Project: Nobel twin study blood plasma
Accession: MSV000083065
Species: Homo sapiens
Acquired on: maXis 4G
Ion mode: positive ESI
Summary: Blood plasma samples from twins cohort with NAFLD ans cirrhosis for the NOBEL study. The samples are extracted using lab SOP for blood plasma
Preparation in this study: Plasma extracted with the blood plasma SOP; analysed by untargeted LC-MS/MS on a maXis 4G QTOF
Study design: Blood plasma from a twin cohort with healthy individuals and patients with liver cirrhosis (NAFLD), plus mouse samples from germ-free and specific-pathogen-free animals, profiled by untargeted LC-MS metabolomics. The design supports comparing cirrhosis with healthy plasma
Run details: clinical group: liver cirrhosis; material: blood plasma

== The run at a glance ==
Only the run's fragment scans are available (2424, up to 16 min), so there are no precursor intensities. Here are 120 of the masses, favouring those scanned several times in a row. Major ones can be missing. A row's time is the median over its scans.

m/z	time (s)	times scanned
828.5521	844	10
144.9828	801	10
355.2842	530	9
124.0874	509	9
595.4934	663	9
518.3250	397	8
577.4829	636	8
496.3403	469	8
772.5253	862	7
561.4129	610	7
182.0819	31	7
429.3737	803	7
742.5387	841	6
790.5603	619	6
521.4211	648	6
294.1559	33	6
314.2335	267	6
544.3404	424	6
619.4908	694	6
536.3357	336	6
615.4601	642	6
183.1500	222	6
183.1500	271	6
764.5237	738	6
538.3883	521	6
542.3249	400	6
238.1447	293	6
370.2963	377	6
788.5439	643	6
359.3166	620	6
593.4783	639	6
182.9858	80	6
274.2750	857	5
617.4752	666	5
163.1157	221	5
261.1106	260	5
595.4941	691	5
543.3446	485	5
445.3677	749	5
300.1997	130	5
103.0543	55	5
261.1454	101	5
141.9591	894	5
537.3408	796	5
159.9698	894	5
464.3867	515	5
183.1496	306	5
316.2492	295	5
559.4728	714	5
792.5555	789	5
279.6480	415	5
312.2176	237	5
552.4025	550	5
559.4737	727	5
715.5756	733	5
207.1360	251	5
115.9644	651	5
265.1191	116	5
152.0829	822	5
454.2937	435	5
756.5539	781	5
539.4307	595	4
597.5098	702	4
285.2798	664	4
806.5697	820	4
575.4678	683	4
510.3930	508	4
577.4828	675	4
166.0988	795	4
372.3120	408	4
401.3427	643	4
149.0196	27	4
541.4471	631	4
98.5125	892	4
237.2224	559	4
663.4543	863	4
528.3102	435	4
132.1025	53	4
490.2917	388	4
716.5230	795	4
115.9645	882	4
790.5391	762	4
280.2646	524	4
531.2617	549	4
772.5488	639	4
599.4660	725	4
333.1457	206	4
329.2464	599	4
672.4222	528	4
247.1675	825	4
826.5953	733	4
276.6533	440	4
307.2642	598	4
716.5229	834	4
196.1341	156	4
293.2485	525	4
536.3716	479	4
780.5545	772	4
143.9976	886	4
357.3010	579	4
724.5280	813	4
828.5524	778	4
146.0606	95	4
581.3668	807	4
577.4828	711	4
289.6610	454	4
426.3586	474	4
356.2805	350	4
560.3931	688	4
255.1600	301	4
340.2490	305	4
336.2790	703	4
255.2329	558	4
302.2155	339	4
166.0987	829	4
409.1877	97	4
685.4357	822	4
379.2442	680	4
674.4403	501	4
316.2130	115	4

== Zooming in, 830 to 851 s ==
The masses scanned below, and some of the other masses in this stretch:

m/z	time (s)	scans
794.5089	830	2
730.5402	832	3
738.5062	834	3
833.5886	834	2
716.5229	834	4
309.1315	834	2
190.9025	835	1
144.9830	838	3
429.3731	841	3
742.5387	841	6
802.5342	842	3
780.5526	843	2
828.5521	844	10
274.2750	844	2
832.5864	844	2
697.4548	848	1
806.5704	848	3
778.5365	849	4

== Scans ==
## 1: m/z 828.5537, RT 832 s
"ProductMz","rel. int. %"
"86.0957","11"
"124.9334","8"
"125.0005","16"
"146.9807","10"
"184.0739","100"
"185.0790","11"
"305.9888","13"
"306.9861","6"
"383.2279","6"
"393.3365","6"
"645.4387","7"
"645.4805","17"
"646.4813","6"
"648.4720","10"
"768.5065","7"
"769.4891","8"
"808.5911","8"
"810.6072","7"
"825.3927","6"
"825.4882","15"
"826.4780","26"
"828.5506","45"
Ion C48H79NO8P+, likely [M+H]+ of C48H78NO8P; structure open. Confidence 0.85. Class: Glycerophospholipids.
Peaks:
m/z 86.0957 C5H12N+
m/z 125.0005 C2H6O4P+
m/z 184.0739 C5H15NO4P+
m/z 393.3365 C25H45O3+
m/z 828.5506 C48H79NO8P+ (precursor)

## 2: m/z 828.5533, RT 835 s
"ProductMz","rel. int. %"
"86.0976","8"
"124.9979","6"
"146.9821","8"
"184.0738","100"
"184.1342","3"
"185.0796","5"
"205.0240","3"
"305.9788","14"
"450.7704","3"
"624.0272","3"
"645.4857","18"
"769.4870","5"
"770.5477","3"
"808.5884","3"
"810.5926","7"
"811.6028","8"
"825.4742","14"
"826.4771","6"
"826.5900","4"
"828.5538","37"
Probably PC 40:9, C48H78NO8P, as [M+H]+. Confidence 0.84.
Peaks:
m/z 86.0976 C5H12N+
m/z 184.0738 C5H15NO4P+
m/z 645.4857 C36H70O7P+
m/z 828.5538 C48H79NO8P+ (precursor)

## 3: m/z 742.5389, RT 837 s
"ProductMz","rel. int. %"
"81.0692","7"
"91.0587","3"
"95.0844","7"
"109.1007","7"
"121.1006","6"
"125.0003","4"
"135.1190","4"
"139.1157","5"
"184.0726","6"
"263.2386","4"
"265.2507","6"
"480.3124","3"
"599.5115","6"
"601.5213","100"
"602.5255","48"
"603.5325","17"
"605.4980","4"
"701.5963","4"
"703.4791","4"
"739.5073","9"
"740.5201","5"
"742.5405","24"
Composition C41H77NO8P+; not identified further. Confidence 1.00.
Peaks:
m/z 81.0692 C6H9+
m/z 109.1007 C8H13+
m/z 121.1006 C9H13+
m/z 125.0003 C2H6O4P+
m/z 263.2386 C18H31O+
m/z 601.5213 C39H69O4+
m/z 742.5405 C41H77NO8P+ (precursor)

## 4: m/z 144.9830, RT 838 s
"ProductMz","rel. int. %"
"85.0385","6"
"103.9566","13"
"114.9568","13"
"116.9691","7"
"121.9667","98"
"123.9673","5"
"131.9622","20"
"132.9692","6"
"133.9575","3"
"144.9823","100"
Likely inorganic or metal-containing ion. Confidence 0.80.

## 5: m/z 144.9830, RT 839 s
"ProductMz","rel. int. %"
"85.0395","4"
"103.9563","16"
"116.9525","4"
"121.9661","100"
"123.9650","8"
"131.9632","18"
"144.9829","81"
Likely inorganic or metal-containing ion. Confidence 0.80.

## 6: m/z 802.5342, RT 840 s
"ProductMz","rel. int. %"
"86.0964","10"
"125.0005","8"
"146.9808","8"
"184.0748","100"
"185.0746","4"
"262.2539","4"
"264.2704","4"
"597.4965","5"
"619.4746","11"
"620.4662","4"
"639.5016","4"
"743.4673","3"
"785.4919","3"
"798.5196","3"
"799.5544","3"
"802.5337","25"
Composition C44H78NNaO8P+; not identified further. A better scan would help confirm this. Confidence 0.92.
Peaks:
m/z 86.0964 C5H12N+
m/z 264.2704 C18H34N+
m/z 802.5337 C44H78NNaO8P+ (precursor)

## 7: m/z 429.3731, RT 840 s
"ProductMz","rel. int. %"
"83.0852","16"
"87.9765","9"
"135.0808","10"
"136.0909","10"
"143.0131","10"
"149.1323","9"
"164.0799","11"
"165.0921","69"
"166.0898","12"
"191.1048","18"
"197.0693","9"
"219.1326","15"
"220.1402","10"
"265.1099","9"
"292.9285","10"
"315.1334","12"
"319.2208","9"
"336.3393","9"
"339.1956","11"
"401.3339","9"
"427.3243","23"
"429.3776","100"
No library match. No confident formula. By mass alone: 165.0921 C10H13O2+, 149.1323 C11H17+, 83.0852 C6H11+.

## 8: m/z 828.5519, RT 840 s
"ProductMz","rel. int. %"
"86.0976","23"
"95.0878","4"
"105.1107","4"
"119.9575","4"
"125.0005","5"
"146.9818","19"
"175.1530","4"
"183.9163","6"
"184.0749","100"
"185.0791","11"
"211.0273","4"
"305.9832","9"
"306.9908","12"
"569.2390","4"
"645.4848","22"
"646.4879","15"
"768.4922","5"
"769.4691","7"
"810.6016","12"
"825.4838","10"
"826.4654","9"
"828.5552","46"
Probably PC 40:9, C48H78NO8P, as [M+H]+. Confidence 0.74.
Peaks:
m/z 86.0976 C5H12N+
m/z 125.0005 C2H6O4P+
m/z 184.0749 C5H15NO4P+
m/z 646.4879 C42H64NO4+
m/z 828.5552 C48H79NO8P+ (precursor)

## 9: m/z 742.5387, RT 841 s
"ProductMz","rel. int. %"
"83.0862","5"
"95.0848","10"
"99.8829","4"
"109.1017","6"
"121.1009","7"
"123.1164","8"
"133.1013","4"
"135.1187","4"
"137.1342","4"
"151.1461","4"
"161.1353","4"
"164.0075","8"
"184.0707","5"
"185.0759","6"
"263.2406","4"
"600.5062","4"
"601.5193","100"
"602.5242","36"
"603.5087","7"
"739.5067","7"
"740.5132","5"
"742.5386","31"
Composition C41H77NO8P+; not identified further. A better scan would help confirm this. Confidence 0.97.
Peaks:
m/z 83.0862 C6H11+
m/z 95.0848 C7H11+
m/z 109.1017 C8H13+
m/z 121.1009 C9H13+
m/z 123.1164 C9H15+
m/z 133.1013 C10H13+
m/z 601.5193 C39H69O4+
m/z 742.5386 C41H77NO8P+ (precursor)

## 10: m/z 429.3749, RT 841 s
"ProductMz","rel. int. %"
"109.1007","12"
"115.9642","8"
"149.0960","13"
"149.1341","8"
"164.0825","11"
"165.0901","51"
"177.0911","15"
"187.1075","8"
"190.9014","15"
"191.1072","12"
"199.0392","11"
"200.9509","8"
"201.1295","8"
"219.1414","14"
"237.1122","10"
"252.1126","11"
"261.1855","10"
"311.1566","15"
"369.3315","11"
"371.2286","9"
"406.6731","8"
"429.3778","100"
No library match. No confident formula. By mass alone: 109.1007 C8H13+.

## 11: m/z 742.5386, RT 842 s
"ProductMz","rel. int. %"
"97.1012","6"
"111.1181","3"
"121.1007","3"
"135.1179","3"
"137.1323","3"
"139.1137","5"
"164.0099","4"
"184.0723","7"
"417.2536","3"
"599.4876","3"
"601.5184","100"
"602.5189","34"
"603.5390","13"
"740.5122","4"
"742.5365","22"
Composition C41H77NO8P+; not identified further. Confidence 0.99.
Peaks:
m/z 97.1012 C7H13+
m/z 601.5184 C39H69O4+
m/z 603.5390 C39H71O4+
m/z 742.5365 C41H77NO8P+ (precursor)

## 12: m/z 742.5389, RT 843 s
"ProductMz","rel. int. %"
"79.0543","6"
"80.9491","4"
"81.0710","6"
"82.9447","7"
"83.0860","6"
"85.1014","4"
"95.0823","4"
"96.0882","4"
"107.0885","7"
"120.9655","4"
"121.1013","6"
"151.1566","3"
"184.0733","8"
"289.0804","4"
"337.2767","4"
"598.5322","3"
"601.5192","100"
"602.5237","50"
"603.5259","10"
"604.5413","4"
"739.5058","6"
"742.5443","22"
Composition C41H77NO8P+; not identified further. Confidence 1.00. Class: Glycerophospholipids.
Peaks:
m/z 79.0543 C6H7+
m/z 81.0710 C6H9+
m/z 83.0860 C6H11+
m/z 121.1013 C9H13+
m/z 184.0733 C5H15NO4P+
m/z 601.5192 C39H69O4+
m/z 742.5443 C41H77NO8P+ (precursor)

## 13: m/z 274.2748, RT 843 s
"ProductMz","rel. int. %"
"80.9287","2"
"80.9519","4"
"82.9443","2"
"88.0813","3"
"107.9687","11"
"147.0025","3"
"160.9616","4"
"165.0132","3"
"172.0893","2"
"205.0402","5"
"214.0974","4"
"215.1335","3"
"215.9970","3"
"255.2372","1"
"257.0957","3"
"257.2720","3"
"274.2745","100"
Tentative composition C16H36NO2+. A better scan would help confirm this.

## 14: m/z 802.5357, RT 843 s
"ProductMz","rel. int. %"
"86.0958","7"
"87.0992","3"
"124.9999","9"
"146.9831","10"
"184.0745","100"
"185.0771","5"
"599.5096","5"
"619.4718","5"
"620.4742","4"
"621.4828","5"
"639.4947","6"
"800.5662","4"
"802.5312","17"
Composition C44H78NNaO8P+; not identified further. Confidence 0.97. Class: Glycerophospholipids. This ion alone may not settle the call.
Peaks:
m/z 86.0958 C5H12N+
m/z 146.9831 C2H5NaO4P+
m/z 802.5312 C44H78NNaO8P+ (precursor)

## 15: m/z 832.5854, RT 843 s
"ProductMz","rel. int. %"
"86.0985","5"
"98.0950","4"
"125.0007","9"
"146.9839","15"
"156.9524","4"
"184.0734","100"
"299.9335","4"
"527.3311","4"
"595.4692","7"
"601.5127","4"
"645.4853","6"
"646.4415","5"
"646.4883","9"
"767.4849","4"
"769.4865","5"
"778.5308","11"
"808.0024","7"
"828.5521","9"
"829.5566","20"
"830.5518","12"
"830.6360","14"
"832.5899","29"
Lipid PC 40:7 (C48H82NO8P, [M+H]+); chains and positions are not fixed. Confidence 0.94.
Peaks:
m/z 125.0007 C2H6O4P+
m/z 146.9839 C4H4O4P+
m/z 184.0734 C5H15NO4P+
m/z 527.3311 C32H48O4P+
m/z 595.4692 C32H68O7P+
m/z 645.4853 C36H70O7P+
m/z 778.5308 C48H75O6P+•
m/z 832.5899 C48H83NO8P+ (precursor)

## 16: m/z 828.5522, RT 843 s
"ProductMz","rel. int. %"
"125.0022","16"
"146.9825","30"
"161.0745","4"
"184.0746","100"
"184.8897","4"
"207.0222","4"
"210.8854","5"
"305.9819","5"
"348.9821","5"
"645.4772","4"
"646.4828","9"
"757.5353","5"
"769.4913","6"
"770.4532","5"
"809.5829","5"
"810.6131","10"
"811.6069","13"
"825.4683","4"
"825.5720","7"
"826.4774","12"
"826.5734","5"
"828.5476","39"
Composition C46H80NNaO8P+; not identified further. This ion alone may not settle the call. Confidence 0.93.
Peaks:
m/z 146.9825 C2H5NaO4P+
m/z 828.5476 C46H80NNaO8P+ (precursor)

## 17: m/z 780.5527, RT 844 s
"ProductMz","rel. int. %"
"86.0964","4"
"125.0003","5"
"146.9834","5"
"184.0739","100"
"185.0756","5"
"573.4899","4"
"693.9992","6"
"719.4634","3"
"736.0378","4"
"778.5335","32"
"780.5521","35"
Ion C44H79NO8P+, likely [M+H]+ of C44H78NO8P; structure open. A better scan would help confirm this. Confidence 0.78.
Peaks:
m/z 86.0964 C5H12N+
m/z 125.0003 C2H6O4P+
m/z 184.0739 C5H15NO4P+
m/z 780.5521 C44H79NO8P+ (precursor)

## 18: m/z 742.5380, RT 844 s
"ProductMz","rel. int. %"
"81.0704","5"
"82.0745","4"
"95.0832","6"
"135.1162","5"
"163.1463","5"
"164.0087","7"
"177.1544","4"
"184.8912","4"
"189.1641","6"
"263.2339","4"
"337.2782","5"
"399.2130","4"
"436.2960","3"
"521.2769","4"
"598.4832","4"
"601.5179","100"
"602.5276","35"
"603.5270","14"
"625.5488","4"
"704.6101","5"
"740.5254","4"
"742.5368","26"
Fragments are those of a phosphatidylethanolamine. Mass fits PE 36:3, C41H76NO8P, as [M+H]+. Sum composition; the individual chains are not resolved.
Peaks:
m/z 81.0704 C6H9+
m/z 189.1641 C14H21+
m/z 601.5179 C39H69O4+
m/z 602.5276 C35H73NO4P+
m/z 742.5368 C41H77NO8P+ (precursor)

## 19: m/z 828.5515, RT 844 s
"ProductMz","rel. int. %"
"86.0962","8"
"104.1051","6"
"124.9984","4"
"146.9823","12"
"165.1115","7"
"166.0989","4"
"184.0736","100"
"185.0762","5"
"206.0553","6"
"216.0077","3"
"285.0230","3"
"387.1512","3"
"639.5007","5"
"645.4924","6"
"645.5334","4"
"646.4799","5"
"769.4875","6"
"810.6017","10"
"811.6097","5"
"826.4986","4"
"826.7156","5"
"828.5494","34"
Ion C48H79NO8P+, likely [M+H]+ of C48H78NO8P; structure open. Confidence 0.81. Class: Glycerophospholipids. A better scan would help confirm this.
Peaks:
m/z 86.0962 C5H12N+
m/z 184.0736 C5H15NO4P+
m/z 828.5494 C48H79NO8P+ (precursor)

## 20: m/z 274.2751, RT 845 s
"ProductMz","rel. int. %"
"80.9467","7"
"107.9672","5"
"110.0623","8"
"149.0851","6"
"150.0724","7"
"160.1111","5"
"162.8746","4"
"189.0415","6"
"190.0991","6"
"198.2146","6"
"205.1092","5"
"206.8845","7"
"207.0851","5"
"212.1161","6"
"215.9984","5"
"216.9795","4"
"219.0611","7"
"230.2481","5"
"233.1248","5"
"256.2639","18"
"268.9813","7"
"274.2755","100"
Composition C16H36NO2+; not identified further.

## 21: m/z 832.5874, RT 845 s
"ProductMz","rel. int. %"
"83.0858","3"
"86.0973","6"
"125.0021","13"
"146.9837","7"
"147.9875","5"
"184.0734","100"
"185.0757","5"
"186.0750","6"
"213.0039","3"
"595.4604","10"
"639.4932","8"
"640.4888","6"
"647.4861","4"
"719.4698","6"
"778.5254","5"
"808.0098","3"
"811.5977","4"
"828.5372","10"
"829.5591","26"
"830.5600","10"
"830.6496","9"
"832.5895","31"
Probably PC 40:7, C48H82NO8P, as [M+H]+. Confidence 0.76.
Peaks:
m/z 86.0973 C5H12N+
m/z 146.9837 C4H4O4P+
m/z 184.0734 C5H15NO4P+
m/z 639.4932 C41H68O3P+
m/z 640.4888 C40H67NO3P+
m/z 719.4698 C41H68O8P+
m/z 832.5895 C48H83NO8P+ (precursor)

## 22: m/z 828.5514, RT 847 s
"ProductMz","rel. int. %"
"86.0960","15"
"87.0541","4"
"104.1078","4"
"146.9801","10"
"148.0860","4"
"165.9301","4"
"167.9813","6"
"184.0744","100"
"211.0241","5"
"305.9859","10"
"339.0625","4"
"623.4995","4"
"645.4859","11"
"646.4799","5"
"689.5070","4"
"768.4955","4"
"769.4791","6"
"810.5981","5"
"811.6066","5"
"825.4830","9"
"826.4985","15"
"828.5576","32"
Ion C48H79NO8P+, likely [M+H]+ of C48H78NO8P; structure open. A better scan would help confirm this. Confidence 0.82.
Peaks:
m/z 86.0960 C5H12N+
m/z 184.0744 C5H15NO4P+
m/z 689.5070 C45H70O3P+
m/z 768.4955 C45H71NO7P+
m/z 769.4791 C45H70O8P+
m/z 828.5576 C48H79NO8P+ (precursor)

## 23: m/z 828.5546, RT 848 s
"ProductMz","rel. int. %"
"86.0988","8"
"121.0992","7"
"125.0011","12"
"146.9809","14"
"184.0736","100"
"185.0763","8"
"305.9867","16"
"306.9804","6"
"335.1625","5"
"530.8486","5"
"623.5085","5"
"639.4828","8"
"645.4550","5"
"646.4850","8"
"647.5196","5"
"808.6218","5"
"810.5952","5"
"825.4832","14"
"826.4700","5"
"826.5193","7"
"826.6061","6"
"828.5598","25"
Composition C46H80NNaO8P+; not identified further. Confidence 0.95. Class: Glycerophospholipids. This ion alone may not settle the call.

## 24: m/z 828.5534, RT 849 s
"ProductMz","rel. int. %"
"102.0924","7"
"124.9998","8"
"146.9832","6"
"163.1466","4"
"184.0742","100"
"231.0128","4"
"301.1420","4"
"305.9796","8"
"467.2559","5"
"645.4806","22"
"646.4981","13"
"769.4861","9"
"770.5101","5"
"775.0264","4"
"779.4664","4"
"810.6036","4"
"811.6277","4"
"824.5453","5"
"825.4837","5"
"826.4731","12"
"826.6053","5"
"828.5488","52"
Composition C46H80NNaO8P+; not identified further. This ion alone may not settle the call. Confidence 0.95.
Peaks:
m/z 102.0924 C5H12NO+
m/z 146.9832 C2H5NaO4P+
m/z 828.5488 C46H80NNaO8P+ (precursor)

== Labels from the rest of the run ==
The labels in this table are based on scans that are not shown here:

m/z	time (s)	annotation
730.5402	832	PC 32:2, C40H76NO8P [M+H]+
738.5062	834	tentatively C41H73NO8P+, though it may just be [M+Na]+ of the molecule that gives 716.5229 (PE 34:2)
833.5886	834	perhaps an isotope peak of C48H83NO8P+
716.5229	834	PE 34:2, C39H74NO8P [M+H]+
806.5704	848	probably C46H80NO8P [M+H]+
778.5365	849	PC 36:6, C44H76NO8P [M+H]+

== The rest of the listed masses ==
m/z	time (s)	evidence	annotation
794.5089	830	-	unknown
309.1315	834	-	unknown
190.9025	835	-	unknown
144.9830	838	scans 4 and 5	probably an inorganic or metal-containing ion
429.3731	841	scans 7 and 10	unknown
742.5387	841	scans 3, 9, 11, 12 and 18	PE 36:3, C41H76NO8P [M+H]+
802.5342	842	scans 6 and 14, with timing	probably [M+Na]+ of the molecule that gives 780.5526 (C44H78NO8P)
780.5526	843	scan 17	probably C44H78NO8P [M+H]+
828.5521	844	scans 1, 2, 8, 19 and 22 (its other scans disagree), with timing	likely PC 40:9, C48H78NO8P [M+H]+, though it may just be [M+Na]+ of the molecule that gives 806.5704 (C46H80NO8P)
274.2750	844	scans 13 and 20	tentatively C16H36NO2+
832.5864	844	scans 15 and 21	PC 40:7, C48H82NO8P [M+H]+
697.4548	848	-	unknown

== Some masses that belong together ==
- At 843 s, 2 masses probably come from one molecule, C44H78NO8P: 780.5526 [M+H]+ and 802.5342 [M+Na]+.